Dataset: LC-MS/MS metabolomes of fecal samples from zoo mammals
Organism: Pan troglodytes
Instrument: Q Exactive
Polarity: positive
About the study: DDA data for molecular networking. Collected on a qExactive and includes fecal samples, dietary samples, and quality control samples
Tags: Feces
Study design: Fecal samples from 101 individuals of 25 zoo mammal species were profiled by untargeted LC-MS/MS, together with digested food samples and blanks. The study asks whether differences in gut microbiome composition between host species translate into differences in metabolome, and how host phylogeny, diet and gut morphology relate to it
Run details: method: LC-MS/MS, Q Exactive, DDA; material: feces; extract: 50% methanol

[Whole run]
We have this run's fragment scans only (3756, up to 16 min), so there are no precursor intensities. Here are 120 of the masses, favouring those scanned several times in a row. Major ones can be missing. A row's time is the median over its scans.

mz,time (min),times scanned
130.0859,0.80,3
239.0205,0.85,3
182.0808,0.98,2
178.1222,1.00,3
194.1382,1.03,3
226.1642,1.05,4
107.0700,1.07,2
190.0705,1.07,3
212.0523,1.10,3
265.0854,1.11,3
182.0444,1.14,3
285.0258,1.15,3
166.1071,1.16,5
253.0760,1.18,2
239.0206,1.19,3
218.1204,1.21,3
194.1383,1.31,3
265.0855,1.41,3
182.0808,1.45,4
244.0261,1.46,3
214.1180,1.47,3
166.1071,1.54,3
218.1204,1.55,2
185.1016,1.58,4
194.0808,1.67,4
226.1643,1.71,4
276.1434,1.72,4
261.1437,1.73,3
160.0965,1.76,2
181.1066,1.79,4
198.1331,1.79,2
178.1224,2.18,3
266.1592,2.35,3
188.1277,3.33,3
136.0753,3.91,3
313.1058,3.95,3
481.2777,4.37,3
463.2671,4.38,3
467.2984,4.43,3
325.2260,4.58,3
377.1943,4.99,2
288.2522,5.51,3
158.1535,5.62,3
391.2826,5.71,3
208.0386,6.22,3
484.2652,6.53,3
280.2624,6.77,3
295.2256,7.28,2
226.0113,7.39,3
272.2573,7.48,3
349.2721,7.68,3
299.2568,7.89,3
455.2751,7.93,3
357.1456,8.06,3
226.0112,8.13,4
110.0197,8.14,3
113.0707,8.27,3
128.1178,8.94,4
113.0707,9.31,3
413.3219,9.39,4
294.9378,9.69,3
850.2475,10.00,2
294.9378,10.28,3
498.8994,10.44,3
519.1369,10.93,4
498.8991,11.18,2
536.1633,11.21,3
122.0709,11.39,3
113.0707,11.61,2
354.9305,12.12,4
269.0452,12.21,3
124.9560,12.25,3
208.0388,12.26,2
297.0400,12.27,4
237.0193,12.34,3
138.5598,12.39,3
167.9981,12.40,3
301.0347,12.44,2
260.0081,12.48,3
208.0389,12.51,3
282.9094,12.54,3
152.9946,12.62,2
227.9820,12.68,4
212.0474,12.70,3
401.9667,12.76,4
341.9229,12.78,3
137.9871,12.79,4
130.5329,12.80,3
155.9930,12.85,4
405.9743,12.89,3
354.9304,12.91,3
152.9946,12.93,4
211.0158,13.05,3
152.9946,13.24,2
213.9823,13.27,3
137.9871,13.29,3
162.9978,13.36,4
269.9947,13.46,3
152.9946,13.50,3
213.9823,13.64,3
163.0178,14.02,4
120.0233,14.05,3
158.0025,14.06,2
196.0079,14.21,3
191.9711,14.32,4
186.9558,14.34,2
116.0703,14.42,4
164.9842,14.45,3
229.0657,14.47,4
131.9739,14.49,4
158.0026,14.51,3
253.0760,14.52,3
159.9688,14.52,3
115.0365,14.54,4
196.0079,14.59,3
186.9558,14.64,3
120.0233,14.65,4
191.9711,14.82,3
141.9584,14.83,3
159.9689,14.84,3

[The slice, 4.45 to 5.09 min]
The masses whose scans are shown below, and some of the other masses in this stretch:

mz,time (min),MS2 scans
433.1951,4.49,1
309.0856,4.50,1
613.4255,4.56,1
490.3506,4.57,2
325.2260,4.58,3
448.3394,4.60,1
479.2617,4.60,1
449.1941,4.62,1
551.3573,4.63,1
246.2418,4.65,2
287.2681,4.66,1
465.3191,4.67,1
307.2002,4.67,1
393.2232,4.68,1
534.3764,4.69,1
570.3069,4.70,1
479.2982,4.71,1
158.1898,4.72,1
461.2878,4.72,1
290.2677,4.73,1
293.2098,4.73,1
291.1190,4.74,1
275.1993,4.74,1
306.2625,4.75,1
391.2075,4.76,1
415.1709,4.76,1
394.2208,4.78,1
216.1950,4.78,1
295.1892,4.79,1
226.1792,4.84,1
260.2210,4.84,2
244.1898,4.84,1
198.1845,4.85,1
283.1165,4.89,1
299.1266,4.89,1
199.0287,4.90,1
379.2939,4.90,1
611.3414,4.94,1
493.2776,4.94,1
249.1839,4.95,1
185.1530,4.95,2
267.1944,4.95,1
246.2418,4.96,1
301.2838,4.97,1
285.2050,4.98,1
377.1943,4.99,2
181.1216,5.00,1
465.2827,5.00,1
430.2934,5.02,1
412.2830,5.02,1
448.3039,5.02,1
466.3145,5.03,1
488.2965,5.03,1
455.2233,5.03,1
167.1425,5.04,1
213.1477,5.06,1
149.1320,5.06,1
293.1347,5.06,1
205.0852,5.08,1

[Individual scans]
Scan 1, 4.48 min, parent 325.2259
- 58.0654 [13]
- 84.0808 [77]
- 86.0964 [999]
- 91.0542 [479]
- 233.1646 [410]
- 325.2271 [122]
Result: Denatonium, C21H29N2O, [M]+, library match (level 2). SMILES c1(C)cccc(C)c1NC(=O)C[N+](CC)(CC)Cc1ccccc1. (Carboxylic acids and derivatives).
Peak formulas, by exact mass: 58.0654 = C3H8N+; 84.0808 = C5H10N+; 86.0964 = C5H12N+; 91.0542 = C7H7+ benzyl/tropylium; 233.1646 = C14H21N2O+ (C7H8 lost); 325.2271 = precursor

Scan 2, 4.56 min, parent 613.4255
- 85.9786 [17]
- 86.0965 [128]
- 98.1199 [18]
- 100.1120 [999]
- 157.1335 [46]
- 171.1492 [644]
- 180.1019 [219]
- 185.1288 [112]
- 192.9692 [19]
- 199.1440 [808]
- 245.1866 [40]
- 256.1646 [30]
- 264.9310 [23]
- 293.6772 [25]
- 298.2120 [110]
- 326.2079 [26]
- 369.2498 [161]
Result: Small ions: 171.1492 C9H19N2O+, 100.1120 C6H14N+, 86.0965 C5H12N+. Ranked ion formulas (unconfirmed): C30H57N6O7+ 0.28. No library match.

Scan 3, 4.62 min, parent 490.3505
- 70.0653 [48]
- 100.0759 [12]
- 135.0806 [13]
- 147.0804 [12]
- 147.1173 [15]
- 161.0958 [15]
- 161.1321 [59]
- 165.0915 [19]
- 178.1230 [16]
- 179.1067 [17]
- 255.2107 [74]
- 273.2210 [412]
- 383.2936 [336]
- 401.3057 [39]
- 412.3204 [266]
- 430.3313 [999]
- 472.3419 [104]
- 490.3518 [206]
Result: Composition C29H48NO5+; not identified further. Estimated probability 0.99. Likely class: Steroids and steroid derivatives.
Peak formulas, by exact mass: 70.0653 = C4H8N+; 161.1321 = C12H17+; 255.2107 = C19H27+; 273.2210 = C19H29O+; 383.2936 = C26H39O2+ (C3H9NO3 lost); 412.3204 = C27H42NO2+ (C2H6O3 lost); 430.3313 = C27H44NO3+ (C2H4O2 lost); 472.3419 = C29H46NO4+ (H2O lost); 490.3518 = precursor

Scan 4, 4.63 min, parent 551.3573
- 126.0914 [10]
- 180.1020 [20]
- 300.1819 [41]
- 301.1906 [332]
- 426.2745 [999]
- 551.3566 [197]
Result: Tentatively COC1CN(C)C(=O)c2cc(NC(=O)NC3CCCCC3)ccc2OCC(C)N(CCc2ccccc2)CC1C (C32H46N4O4, [M+H]+). A better scan would help confirm this. Estimated probability 0.54.
Peak formulas, by exact mass: 301.1906 = C18H25N2O2+; 426.2745 = C25H36N3O3+ (C7H11NO lost); 551.3566 = precursor
Chance of each structure for C32H46N4O4 [M+H]+: COC1CN(C)C(=O)c2cc(NC(=O)NC3CCCCC3)ccc2OCC(C)N(CCc2ccccc2)CC1C, p=0.54; none of these, p=0.46

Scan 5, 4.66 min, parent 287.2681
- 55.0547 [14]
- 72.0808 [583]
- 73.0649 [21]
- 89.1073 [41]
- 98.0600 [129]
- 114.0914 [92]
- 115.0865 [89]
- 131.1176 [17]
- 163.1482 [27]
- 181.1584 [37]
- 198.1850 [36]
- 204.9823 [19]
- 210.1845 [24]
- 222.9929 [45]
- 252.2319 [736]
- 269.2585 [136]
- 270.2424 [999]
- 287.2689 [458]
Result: Ion C16H35N2O2+, likely [M+H]+ of C16H34N2O2; structure open. Estimated probability 1.00. Likely class: Fatty Acyls.
Peak formulas, by exact mass: 72.0808 = C4H10N+; 89.1073 = C4H13N2+ (C12H22O2 lost); 98.0600 = C5H8NO+; 114.0914 = C6H12NO+ (C10H23NO lost); 115.0865 = C5H11N2O+ (C11H24O lost); 252.2319 = C16H30NO+ (H2O + NH3 lost); 269.2585 = C16H33N2O+ (H2O lost); 270.2424 = C16H32NO2+ (NH3 lost); 287.2689 = precursor

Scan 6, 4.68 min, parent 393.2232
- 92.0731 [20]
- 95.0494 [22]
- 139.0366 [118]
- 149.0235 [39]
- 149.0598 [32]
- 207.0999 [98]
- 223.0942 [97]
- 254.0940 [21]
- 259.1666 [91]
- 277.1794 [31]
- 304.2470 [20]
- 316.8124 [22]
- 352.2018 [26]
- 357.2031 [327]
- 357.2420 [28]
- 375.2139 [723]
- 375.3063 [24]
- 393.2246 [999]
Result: A weak lead: FA 20:3;O4, C20H34O6, [M+Na]+. Estimated probability 0.61.
Peak formulas, by exact mass: 139.0366 = C5H8NaO3+; 149.0235 = C8H5O3+; 149.0598 = C9H9O2+; 207.0999 = C10H16NaO3+ (C10H18O3 lost); 223.0942 = C10H16NaO4+ (C10H18O2 lost); 259.1666 = C15H24NaO2+ (C5H10O4 lost); 277.1794 = C17H25O3+; 375.2139 = C20H32NaO5+ (H2O lost); 393.2246 = precursor

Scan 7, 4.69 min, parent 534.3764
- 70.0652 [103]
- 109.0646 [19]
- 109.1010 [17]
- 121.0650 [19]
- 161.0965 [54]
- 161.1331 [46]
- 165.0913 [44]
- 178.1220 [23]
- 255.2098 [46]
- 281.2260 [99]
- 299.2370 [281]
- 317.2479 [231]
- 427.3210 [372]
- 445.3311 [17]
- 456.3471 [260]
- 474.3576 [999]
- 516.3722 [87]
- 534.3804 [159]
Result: Ion C31H52NO6+, likely [M+H]+ of C31H51NO6; structure open. Estimated probability 0.70.
Peak formulas, by exact mass: 70.0652 = C4H8N+; 161.0965 = C11H13O+; 161.1331 = C12H17+; 165.0913 = C10H13O2+; 255.2098 = C19H27+; 281.2260 = C21H29+; 299.2370 = C21H31O+; 317.2479 = C21H33O2+; 427.3210 = C28H43O3+ (C3H9NO3 lost); 456.3471 = C29H46NO3+ (C2H6O3 lost); 474.3576 = C29H48NO4+ (C2H4O2 lost); 534.3804 = precursor

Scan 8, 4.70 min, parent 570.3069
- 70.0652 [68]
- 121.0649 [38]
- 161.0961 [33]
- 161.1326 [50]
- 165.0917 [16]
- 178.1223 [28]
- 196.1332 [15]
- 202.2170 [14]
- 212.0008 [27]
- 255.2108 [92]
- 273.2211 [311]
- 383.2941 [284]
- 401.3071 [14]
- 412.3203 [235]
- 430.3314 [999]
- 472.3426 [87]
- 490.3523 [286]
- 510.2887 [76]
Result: Ion C29H48NO8S+, likely [M+H]+ of C29H47NO8S; structure open. Estimated probability 0.86. Likely class: Steroids and steroid derivatives.
Peak formulas, by exact mass: 70.0652 = C4H8N+; 161.1326 = C12H17+; 255.2108 = C19H27+; 273.2211 = C19H29O+; 383.2941 = C26H39O2+ (C3H9NO6S lost); 412.3203 = C27H42NO2+ (C2H6O6S lost); 430.3314 = C27H44NO3+ (C2H4O5S lost); 472.3426 = C29H46NO4+ (H2O4S lost); 490.3523 = C29H48NO5+ (SO3 lost); 510.2887 = C27H44NO6S+ (C2H4O2 lost)

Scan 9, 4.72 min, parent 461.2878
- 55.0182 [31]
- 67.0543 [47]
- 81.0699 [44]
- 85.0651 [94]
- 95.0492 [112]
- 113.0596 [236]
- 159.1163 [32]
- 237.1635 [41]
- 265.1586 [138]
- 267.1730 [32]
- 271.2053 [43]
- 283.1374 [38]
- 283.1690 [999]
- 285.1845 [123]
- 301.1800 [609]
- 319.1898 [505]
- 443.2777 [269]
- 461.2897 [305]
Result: Composition C27H41O6+; not identified further. Estimated probability 0.98.
Peak formulas, by exact mass: 67.0543 = C5H7+; 81.0699 = C6H9+; 85.0651 = C5H9O+; 95.0492 = C6H7O+; 113.0596 = C6H9O2+; 237.1635 = C18H21+; 271.2053 = C19H27O+ (C8H14O5 lost); 283.1690 = C19H23O2+ (C8H18O4 lost); 285.1845 = C19H25O2+ (C8H16O4 lost); 301.1800 = C19H25O3+ (C8H16O3 lost); 319.1898 = C19H27O4+ (C8H14O2 lost); 443.2777 = C27H39O5+ (H2O lost); 461.2897 = precursor

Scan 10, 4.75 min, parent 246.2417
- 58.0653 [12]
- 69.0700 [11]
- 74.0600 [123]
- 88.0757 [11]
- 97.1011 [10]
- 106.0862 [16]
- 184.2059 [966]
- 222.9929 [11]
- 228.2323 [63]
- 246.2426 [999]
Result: Ion C14H32NO2+, likely [M+H]+ of C14H31NO2; structure open. Estimated probability 0.94.
Peak formulas, by exact mass: 74.0600 = C3H8NO+ (C11H24O lost); 184.2059 = C12H26N+ (C2H6O2 lost); 228.2323 = C14H30NO+ (H2O lost); 246.2426 = precursor

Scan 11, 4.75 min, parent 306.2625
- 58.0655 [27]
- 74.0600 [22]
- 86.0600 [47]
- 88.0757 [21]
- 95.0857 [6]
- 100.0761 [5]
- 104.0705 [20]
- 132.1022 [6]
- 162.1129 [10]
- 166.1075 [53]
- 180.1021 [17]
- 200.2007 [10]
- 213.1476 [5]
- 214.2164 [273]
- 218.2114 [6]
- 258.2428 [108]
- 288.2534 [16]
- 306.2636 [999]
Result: Ion formula probably C16H36NO4+. Estimated probability 0.89.
Peak formulas, by exact mass: 58.0655 = C3H8N+; 74.0600 = C3H8NO+; 86.0600 = C4H8NO+; 88.0757 = C4H10NO+; 104.0705 = C4H10NO2+; 166.1075 = C6H16NO4+ (C10H20 lost); 214.2164 = C13H28NO+ (C3H8O3 lost); 258.2428 = C15H32NO2+ (CH4O2 lost); 288.2534 = C16H34NO3+ (H2O lost); 306.2636 = precursor

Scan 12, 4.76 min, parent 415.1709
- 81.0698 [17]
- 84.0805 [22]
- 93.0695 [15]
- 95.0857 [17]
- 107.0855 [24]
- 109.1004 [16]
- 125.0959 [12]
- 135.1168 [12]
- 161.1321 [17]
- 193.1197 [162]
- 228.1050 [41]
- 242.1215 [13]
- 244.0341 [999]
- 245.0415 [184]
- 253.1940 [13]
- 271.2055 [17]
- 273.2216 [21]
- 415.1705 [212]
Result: Ion C21H28NaO7+, likely [M+Na]+ of C21H28O7; structure open. Estimated probability 0.97. Likely class: Coumarins and derivatives.
Peak formulas, by exact mass: 193.1197 = C10H18NaO2+; 244.0341 = C11H9NaO5+•; 245.0415 = C11H10NaO5+ (C10H18O2 lost); 415.1705 = precursor
Chance of each structure for C21H28O7 [M+Na]+: CC(=CCOc1c(CCC(=O)O)c(O)cc2occc12)CCC(O)C(C)(C)O, p=0.14; COc1cc2ccc(=O)oc2c(OC)c1OCC=C(C)CCC(O)C(C)(C)O (in silico), p=0.12; Altissimacoumarin C, COc1cc2ccc(=O)oc2c(OC)c1OCC(O)C(C)(O)CCC=C(C)C, p=0.05; none of these, p=0.69

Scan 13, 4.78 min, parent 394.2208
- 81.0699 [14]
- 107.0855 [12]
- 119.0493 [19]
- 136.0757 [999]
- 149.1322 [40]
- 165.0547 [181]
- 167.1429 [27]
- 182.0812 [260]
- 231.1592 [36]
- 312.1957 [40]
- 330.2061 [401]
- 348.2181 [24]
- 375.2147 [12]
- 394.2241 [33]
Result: Ion C21H32NO6+, likely [M+H]+ of C21H31NO6; structure open. Estimated probability 1.00. Likely class: Carboxylic acids and derivatives.
Peak formulas, by exact mass: 136.0757 = C8H10NO+; 165.0547 = C9H9O3+; 182.0812 = C9H12NO3+; 312.1957 = C20H26NO2+; 330.2061 = C20H28NO3+ (CH2O2 + H2O lost); 394.2241 = precursor
Chance of each structure for C21H31NO6 [M+H]+: O=C(O)CCCCCCCCCCC(=O)NC(Cc1ccc(O)cc1)C(=O)O (in silico), p=0.19; none of these, p=0.81

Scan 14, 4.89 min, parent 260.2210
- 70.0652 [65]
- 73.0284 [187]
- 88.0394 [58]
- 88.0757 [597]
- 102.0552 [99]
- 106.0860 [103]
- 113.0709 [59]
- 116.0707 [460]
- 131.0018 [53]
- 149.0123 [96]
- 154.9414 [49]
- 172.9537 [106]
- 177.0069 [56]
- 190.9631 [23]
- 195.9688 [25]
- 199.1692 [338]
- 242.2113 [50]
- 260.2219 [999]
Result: Composition C14H30NO3+; not identified further. Estimated probability 0.99.
Peak formulas, by exact mass: 70.0652 = C4H8N+ (C10H22O3 lost); 73.0284 = C3H5O2+ (C11H25NO lost); 88.0394 = C3H6NO2+ (C11H24O lost); 88.0757 = C4H10NO+ (C10H20O2 lost); 102.0552 = C4H8NO2+ (C10H22O lost); 106.0860 = C4H12NO2+ (C10H18O lost); 116.0707 = C5H10NO2+ (C9H20O lost); 199.1692 = C12H23O2+ (C2H7NO lost); 242.2113 = C14H28NO2+ (H2O lost); 260.2219 = precursor

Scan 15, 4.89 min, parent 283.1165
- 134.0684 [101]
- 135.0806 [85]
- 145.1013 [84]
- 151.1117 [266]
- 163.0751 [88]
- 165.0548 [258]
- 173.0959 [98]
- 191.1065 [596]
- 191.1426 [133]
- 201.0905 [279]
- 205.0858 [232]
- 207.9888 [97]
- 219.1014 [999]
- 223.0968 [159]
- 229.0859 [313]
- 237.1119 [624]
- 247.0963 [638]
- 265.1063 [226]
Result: Ion C14H19O6+, likely [M+H]+ of C14H18O6; structure open. Estimated probability 0.93.
Peak formulas, by exact mass: 135.0806 = C9H11O+ (C5H8O5 lost); 145.1013 = C11H13+ (C3H6O6 lost); 151.1117 = C10H15O+ (C4H4O5 lost); 163.0751 = C10H11O2+ (C4H8O4 lost); 165.0548 = C9H9O3+ (C5H10O3 lost); 173.0959 = C12H13O+ (C2H6O5 lost); 191.1065 = C12H15O2+ (C2H4O4 lost); 201.0905 = C13H13O2+; 205.0858 = C12H13O3+ (C2H6O3 lost); 219.1014 = C13H15O3+ (CH2O2 + H2O lost); 223.0968 = C12H15O4+ (C2H4O2 lost); 229.0859 = C14H13O3+ (3 H2O lost); 237.1119 = C13H17O4+ (CH2O2 lost); 247.0963 = C14H15O4+ (2 H2O lost); 265.1063 = C14H17O5+ (H2O lost)

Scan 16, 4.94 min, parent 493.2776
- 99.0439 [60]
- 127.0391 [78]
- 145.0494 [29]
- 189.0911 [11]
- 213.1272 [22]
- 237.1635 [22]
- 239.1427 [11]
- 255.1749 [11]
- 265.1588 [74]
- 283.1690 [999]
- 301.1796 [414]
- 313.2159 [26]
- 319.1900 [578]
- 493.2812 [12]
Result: Composition C27H41O8+; not identified further. Estimated probability 0.97. Likely class: Steroids and steroid derivatives.
Peak formulas, by exact mass: 99.0439 = C5H7O2+; 127.0391 = C6H7O3+; 265.1588 = C19H21O+; 283.1690 = C19H23O2+; 301.1796 = C19H25O3+ (C8H16O5 lost); 319.1900 = C19H27O4+ (C8H14O4 lost); 493.2812 = precursor

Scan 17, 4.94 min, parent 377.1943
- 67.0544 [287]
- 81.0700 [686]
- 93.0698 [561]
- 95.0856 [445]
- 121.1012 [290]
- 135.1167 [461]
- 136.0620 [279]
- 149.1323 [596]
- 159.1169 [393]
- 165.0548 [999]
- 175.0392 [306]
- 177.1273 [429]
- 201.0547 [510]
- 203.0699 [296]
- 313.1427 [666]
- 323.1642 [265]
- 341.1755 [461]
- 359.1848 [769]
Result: Composition C21H29O6+; not identified further. Estimated probability 0.98.
Peak formulas, by exact mass: 67.0544 = C5H7+; 81.0700 = C6H9+; 93.0698 = C7H9+; 95.0856 = C7H11+; 121.1012 = C9H13+; 135.1167 = C10H15+; 149.1323 = C11H17+; 159.1169 = C12H15+; 165.0548 = C9H9O3+; 175.0392 = C10H7O3+; 177.1273 = C12H17O+; 201.0547 = C12H9O3+ (C9H20O3 lost); 203.0699 = C12H11O3+ (C9H18O3 lost); 313.1427 = C19H21O4+; 323.1642 = C21H23O3+ (3 H2O lost); 341.1755 = C21H25O4+ (2 H2O lost); 359.1848 = C21H27O5+ (H2O lost)

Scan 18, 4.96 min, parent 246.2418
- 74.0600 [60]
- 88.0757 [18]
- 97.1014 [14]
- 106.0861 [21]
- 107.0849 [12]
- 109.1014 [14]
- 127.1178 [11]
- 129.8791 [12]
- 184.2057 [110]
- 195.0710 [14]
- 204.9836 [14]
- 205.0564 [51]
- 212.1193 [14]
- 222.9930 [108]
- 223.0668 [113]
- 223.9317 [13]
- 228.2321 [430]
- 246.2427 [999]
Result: Ion C14H32NO2+, likely [M+H]+ of C14H31NO2; structure open. Estimated probability 0.96.
Peak formulas, by exact mass: 74.0600 = C3H8NO+ (C11H24O lost); 88.0757 = C4H10NO+ (C10H22O lost); 106.0861 = C4H12NO2+ (C10H20 lost); 184.2057 = C12H26N+ (C2H6O2 lost); 228.2321 = C14H30NO+ (H2O lost); 246.2427 = precursor
Chance of each structure for C14H31NO2 [M+H]+: 1-(2-hydroxyethylamino)dodecan-2-ol, CCCCCCCCCCC(O)CNCCO, p=0.40; 2-(2-hydroxyethylamino)dodecan-1-ol, CCCCCCCCCCC(CO)NCCO, p=0.06; none of these, p=0.54

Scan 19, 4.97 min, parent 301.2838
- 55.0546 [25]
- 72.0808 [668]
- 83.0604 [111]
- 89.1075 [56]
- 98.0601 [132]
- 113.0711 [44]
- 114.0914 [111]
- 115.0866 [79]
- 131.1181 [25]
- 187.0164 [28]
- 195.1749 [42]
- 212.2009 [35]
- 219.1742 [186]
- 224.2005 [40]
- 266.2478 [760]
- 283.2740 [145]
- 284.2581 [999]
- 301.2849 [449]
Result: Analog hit: 3-hydroxylauroyl putrescine | CCCCCCCCCC(O)CC(=O)NCCCCN | [M+H]+ | delta +14.0157 | +CH2. (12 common, 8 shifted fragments) Likely C17H36N2O2, observed as [M+H]+. Most simply one more CH2 (methylated form or homolog), position undetermined.
Peak formulas, by exact mass: 55.0546 = C4H7+; 72.0808 = C4H10N+; 89.1075 = C4H13N2+; 98.0601 = C5H8NO+; 114.0914 = C6H12NO+ (C11H25NO lost); 115.0866 = C5H11N2O+ (C12H26O lost); 131.1181 = C6H15N2O+ (C11H22O lost); 212.2009 = C13H26NO+ (C4H11NO lost); 224.2005 = C14H26NO+; 266.2478 = C17H32NO+ (H2O + NH3 lost); 283.2740 = C17H35N2O+ (H2O lost); 284.2581 = C17H34NO2+ (NH3 lost); 301.2849 = precursor

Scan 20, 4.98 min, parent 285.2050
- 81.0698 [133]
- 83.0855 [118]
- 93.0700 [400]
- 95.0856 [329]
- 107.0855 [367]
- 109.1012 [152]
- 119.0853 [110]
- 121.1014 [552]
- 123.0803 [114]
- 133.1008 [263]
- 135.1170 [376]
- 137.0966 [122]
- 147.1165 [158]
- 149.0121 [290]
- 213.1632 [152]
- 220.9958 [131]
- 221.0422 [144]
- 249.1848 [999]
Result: Composition C16H29O4+; not identified further. Estimated probability 1.00.
Peak formulas, by exact mass: 81.0698 = C6H9+; 83.0855 = C6H11+; 93.0700 = C7H9+ (C9H20O4 lost); 95.0856 = C7H11+ (C9H18O4 lost); 107.0855 = C8H11+ (C8H18O4 lost); 109.1012 = C8H13+ (C8H16O4 lost); 119.0853 = C9H11+; 121.1014 = C9H13+ (C7H16O4 lost); 123.0803 = C8H11O+ (C8H18O3 lost); 133.1008 = C10H13+; 135.1170 = C10H15+ (C6H14O4 lost); 137.0966 = C9H13O+ (C7H16O3 lost); 147.1165 = C11H15+; 213.1632 = C16H21+; 249.1848 = C16H25O2+ (2 H2O lost)

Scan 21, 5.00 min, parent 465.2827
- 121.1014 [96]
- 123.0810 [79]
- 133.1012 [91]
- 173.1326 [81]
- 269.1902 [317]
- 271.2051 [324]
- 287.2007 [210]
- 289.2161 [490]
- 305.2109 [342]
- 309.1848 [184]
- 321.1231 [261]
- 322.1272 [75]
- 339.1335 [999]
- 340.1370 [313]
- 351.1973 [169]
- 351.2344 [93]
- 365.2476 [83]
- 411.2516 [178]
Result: Ion formula probably C26H41O7+.

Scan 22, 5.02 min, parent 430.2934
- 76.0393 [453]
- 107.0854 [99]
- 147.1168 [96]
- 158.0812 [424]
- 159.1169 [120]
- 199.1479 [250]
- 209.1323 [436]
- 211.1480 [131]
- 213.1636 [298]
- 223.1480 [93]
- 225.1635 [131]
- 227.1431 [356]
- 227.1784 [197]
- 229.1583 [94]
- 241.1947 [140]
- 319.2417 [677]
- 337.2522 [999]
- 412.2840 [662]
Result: [M+H-2H2O]+, C26H43NO6, CC(CCC(=O)NCC(=O)O)C1CCC2C3C(O)CC4CC(O)CCC4(C)C3CC(O)C12C, glycocholic acid [level 2].
Peak formulas, by exact mass: 76.0393 = C2H6NO2+; 107.0854 = C8H11+; 147.1168 = C11H15+; 158.0812 = C7H12NO3+; 159.1169 = C12H15+; 199.1479 = C15H19+; 209.1323 = C16H17+; 211.1480 = C16H19+; 213.1636 = C16H21+; 223.1480 = C17H19+; 225.1635 = C17H21+; 227.1431 = C16H19O+; 229.1583 = C16H21O+; 241.1947 = C18H25+ (C8H15NO4 lost); 319.2417 = C24H31+; 337.2522 = C24H33O+ (C2H7NO3 lost); 412.2840 = C26H38NO3+ (H2O lost)

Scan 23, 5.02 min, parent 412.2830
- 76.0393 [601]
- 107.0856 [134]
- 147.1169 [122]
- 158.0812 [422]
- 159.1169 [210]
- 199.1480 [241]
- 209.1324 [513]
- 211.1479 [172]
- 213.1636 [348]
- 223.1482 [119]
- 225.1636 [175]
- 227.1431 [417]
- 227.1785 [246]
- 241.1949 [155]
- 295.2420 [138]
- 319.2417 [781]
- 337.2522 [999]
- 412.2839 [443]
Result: Composition C26H38NO3+; not identified further. Estimated probability 0.99. Likely class: Steroids and steroid derivatives. May be an in-source fragment.
Peak formulas, by exact mass: 76.0393 = C2H6NO2+; 107.0856 = C8H11+; 147.1169 = C11H15+; 158.0812 = C7H12NO3+; 159.1169 = C12H15+; 199.1480 = C15H19+; 209.1324 = C16H17+; 211.1479 = C16H19+; 213.1636 = C16H21+ (C10H17NO3 lost); 223.1482 = C17H19+ (C9H19NO3 lost); 225.1636 = C17H21+ (C9H17NO3 lost); 227.1431 = C16H19O+ (C10H19NO2 lost); 227.1785 = C17H23+ (C9H15NO3 lost); 241.1949 = C18H25+ (C8H13NO3 lost); 295.2420 = C22H31+ (C4H7NO3 lost); 319.2417 = C24H31+ (C2H7NO3 lost); 337.2522 = C24H33O+ (C2H5NO2 lost); 412.2839 = precursor

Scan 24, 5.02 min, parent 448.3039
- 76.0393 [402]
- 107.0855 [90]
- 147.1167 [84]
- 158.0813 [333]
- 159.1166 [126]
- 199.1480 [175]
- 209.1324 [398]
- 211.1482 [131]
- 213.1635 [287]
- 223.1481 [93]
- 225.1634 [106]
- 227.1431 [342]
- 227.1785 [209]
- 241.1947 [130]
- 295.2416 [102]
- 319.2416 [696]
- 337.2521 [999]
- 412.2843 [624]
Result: Elutes with scan 22, and the two masses fit one molecule, C26H43NO6, as [M+H-2H2O]+ there and [M+H-H2O]+ here. glycocholic acid, C26H43NO6, [M+H-H2O]+, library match (level 2). SMILES CC(CCC(=O)NCC(=O)O)C1CCC2C3C(O)CC4CC(O)CCC4(C)C3CC(O)C12C Stereochemistry is not determined.
Peak formulas, by exact mass: 76.0393 = C2H6NO2+; 107.0855 = C8H11+; 147.1167 = C11H15+; 158.0813 = C7H12NO3+; 159.1166 = C12H15+; 199.1480 = C15H19+; 209.1324 = C16H17+; 211.1482 = C16H19+; 213.1635 = C16H21+; 223.1481 = C17H19+; 225.1634 = C17H21+; 227.1431 = C16H19O+; 227.1785 = C17H23+; 241.1947 = C18H25+; 295.2416 = C22H31+ (C4H11NO5 lost); 319.2416 = C24H31+; 337.2521 = C24H33O+; 412.2843 = C26H38NO3+ (2 H2O lost)

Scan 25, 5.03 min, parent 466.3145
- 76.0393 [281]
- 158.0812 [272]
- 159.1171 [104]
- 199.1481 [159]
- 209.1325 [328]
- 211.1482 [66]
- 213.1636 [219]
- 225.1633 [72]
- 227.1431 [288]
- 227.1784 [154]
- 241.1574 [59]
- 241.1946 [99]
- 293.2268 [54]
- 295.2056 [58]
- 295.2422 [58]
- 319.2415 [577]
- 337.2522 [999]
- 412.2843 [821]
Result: Comes out with scan 22, and the two masses fit one molecule, C26H43NO6, as [M+H-2H2O]+ there and [M+H]+ here. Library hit: glycocholic acid; C26H43NO6; [M+H]+; CC(CCC(=O)NCC(=O)O)C1CCC2C3C(O)CC4CC(O)CCC4(C)C3CC(O)C12C.
Peak formulas, by exact mass: 76.0393 = C2H6NO2+; 158.0812 = C7H12NO3+; 159.1171 = C12H15+; 199.1481 = C15H19+; 209.1325 = C16H17+; 211.1482 = C16H19+; 213.1636 = C16H21+; 225.1633 = C17H21+; 227.1431 = C16H19O+; 241.1946 = C18H25+; 319.2415 = C24H31+; 337.2522 = C24H33O+; 412.2843 = C26H38NO3+ (3 H2O lost)

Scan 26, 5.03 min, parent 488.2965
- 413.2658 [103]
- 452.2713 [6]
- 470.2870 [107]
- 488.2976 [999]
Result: [M+Na]+ of C26H43NO6; probably glycocholic acid, CC(CCC(=O)NCC(=O)O)C1CCC2C3C(O)CC4CC(O)CCC4(C)C3CC(O)C12C or a near isomer. Estimated probability 0.79. Likely class: Steroids and steroid derivatives.
Peak formulas, by exact mass: 413.2658 = C24H38NaO4+ (C2H5NO2 lost); 470.2870 = C26H41NNaO5+ (H2O lost); 488.2976 = precursor
Chance of each structure for C26H43NO6 [M+Na]+: glycocholic acid, CC(CCC(=O)NCC(=O)O)C1CCC2C3C(O)CC4CC(O)CCC4(C)C3CC(O)C12C, p=0.38; CC(CCC(=O)NCC(=O)O)C1CCC2C3CC(O)C4CC(O)CCC4(C)C3CC(O)C12C, p=0.11; CC(CCC(=O)NCC(=O)O)C1CCC2C3(O)CCC4CC(O)CCC4(C)C3CC(O)C12C, p=0.05; none of these, p=0.46

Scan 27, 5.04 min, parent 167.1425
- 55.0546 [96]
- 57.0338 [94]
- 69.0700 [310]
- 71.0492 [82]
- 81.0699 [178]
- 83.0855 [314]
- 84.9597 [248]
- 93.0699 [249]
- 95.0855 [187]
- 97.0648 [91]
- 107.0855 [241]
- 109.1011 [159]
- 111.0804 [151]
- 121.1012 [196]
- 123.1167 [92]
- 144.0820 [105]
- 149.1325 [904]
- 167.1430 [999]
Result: Level 3: related to the [M+H-2H2O]+ ion of 12-Hydroxy lauric acid, O=C(O)CCCCCCCCCCCO, with -CH2 (-14.0157 Da). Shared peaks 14, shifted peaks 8. Ion formula C11H19O+. Treat the relationship as a lead only.
Peak formulas, by exact mass: 55.0546 = C4H7+ (C7H12O lost); 57.0338 = C3H5O+ (C8H14 lost); 69.0700 = C5H9+ (C6H10O lost); 71.0492 = C4H7O+ (C7H12 lost); 81.0699 = C6H9+ (C5H10O lost); 83.0855 = C6H11+ (C5H8O lost); 93.0699 = C7H9+ (C4H10O lost); 95.0855 = C7H11+ (C4H8O lost); 97.0648 = C6H9O+ (C5H10 lost); 107.0855 = C8H11+ (C3H8O lost); 109.1011 = C8H13+ (C3H6O lost); 111.0804 = C7H11O+ (C4H8 lost); 121.1012 = C9H13+ (C2H6O lost); 123.1167 = C9H15+ (C2H4O lost); 149.1325 = C11H17+ (H2O lost); 167.1430 = precursor

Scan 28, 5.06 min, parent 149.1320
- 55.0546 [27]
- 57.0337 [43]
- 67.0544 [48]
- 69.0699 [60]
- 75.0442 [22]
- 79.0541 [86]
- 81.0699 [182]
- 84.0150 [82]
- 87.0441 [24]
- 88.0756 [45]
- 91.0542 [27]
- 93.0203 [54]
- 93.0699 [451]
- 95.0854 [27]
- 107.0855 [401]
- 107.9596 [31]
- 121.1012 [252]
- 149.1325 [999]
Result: Composition C11H17+; not identified further. May be an in-source fragment. Estimated probability 1.00.
Peak formulas, by exact mass: 55.0546 = C4H7+ (C7H10 lost); 67.0544 = C5H7+ (C6H10 lost); 69.0699 = C5H9+ (C6H8 lost); 79.0541 = C6H7+ (C5H10 lost); 81.0699 = C6H9+ (C5H8 lost); 91.0542 = C7H7+ (C4H10 lost); 93.0699 = C7H9+ (C4H8 lost); 95.0854 = C7H11+ (C4H6 lost); 107.0855 = C8H11+ (C3H6 lost); 121.1012 = C9H13+ (C2H4 lost); 149.1325 = precursor

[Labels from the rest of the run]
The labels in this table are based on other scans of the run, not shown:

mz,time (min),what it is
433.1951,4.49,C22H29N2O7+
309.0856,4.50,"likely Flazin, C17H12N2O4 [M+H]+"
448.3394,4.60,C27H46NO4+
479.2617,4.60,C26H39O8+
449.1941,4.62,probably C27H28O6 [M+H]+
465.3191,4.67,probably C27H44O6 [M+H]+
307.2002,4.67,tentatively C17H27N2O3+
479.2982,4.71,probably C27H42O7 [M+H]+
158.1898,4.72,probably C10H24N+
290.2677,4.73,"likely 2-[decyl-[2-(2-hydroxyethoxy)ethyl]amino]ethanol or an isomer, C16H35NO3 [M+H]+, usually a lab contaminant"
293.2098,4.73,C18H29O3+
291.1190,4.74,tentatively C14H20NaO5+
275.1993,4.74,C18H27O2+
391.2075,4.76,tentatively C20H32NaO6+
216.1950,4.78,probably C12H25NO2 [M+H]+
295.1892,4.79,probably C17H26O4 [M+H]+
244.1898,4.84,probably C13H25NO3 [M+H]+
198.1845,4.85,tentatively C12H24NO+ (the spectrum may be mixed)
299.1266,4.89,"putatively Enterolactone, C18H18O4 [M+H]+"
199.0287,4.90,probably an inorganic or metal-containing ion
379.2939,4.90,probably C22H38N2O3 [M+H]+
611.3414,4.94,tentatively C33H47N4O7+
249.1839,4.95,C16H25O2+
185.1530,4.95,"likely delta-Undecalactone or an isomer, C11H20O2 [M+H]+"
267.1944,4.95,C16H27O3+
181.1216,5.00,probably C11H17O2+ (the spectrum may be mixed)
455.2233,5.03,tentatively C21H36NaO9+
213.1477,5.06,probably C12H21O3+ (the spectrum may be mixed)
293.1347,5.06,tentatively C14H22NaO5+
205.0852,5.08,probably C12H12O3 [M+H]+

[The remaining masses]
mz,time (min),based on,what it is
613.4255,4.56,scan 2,unknown
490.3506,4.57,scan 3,C29H48NO5+
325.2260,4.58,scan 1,"putatively Denatonium, C21H29N2O [M]+, usually a lab contaminant"
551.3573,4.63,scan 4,"tentatively COC1CN(C)C(=O)c2cc(NC(=O)NC3CCCCC3)ccc2OCC(C)N(CCc2ccccc2)CC1C, C32H46N4O4 [M+H]+"
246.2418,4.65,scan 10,probably C14H31NO2 [M+H]+
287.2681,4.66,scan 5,probably C16H34N2O2 [M+H]+
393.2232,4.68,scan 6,"tentatively FA 20:3;O4, C20H34O6 [M+Na]+"
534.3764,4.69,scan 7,probably C31H51NO6 [M+H]+
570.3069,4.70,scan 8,probably C29H47NO8S [M+H]+
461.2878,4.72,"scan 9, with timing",probably [M+H-H2O]+ of the molecule that gives 479.2982 (C27H42O7)
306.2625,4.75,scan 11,tentatively C16H36NO4+
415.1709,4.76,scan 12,probably C21H28O7 [M+Na]+
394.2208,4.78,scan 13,probably C21H31NO6 [M+H]+
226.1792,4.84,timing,probably [M+H-H2O]+ of the molecule that gives 244.1898 (C13H25NO3)
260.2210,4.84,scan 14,C14H30NO3+
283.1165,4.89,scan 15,probably C14H18O6 [M+H]+
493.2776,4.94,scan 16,C27H41O8+
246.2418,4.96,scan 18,probably C14H31NO2 [M+H]+
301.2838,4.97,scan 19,probably C17H36N2O2 [M+H]+
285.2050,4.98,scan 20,C16H29O4+
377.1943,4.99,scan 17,C21H29O6+
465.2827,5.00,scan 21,tentatively C26H41O7+
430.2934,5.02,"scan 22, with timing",probably [M+H-2H2O]+ of the molecule that gives 466.3145 (putatively glycocholic acid)
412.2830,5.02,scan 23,C26H38NO3+
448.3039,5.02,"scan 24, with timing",probably [M+H-H2O]+ of the molecule that gives 466.3145 (putatively glycocholic acid)
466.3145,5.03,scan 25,"putatively glycocholic acid, C26H43NO6 [M+H]+"
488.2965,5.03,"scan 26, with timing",probably [M+Na]+ of the molecule that gives 466.3145 (putatively glycocholic acid)
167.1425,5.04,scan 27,C11H19O+
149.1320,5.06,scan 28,C11H17+

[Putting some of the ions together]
- At 4.71 min, 2 masses probably come from one molecule, C27H42O7: 479.2982 [M+H]+ and 461.2878 [M+H-H2O]+.
- At 4.84 min, 2 masses probably come from one molecule, C13H25NO3: 244.1898 [M+H]+ and 226.1792 [M+H-H2O]+.
- At 5.03 min, 4 masses probably come from one molecule, putatively glycocholic acid (C26H43NO6): 466.3145 [M+H]+, 488.2965 [M+Na]+, 448.3039 [M+H-H2O]+ and 430.2934 [M+H-2H2O]+.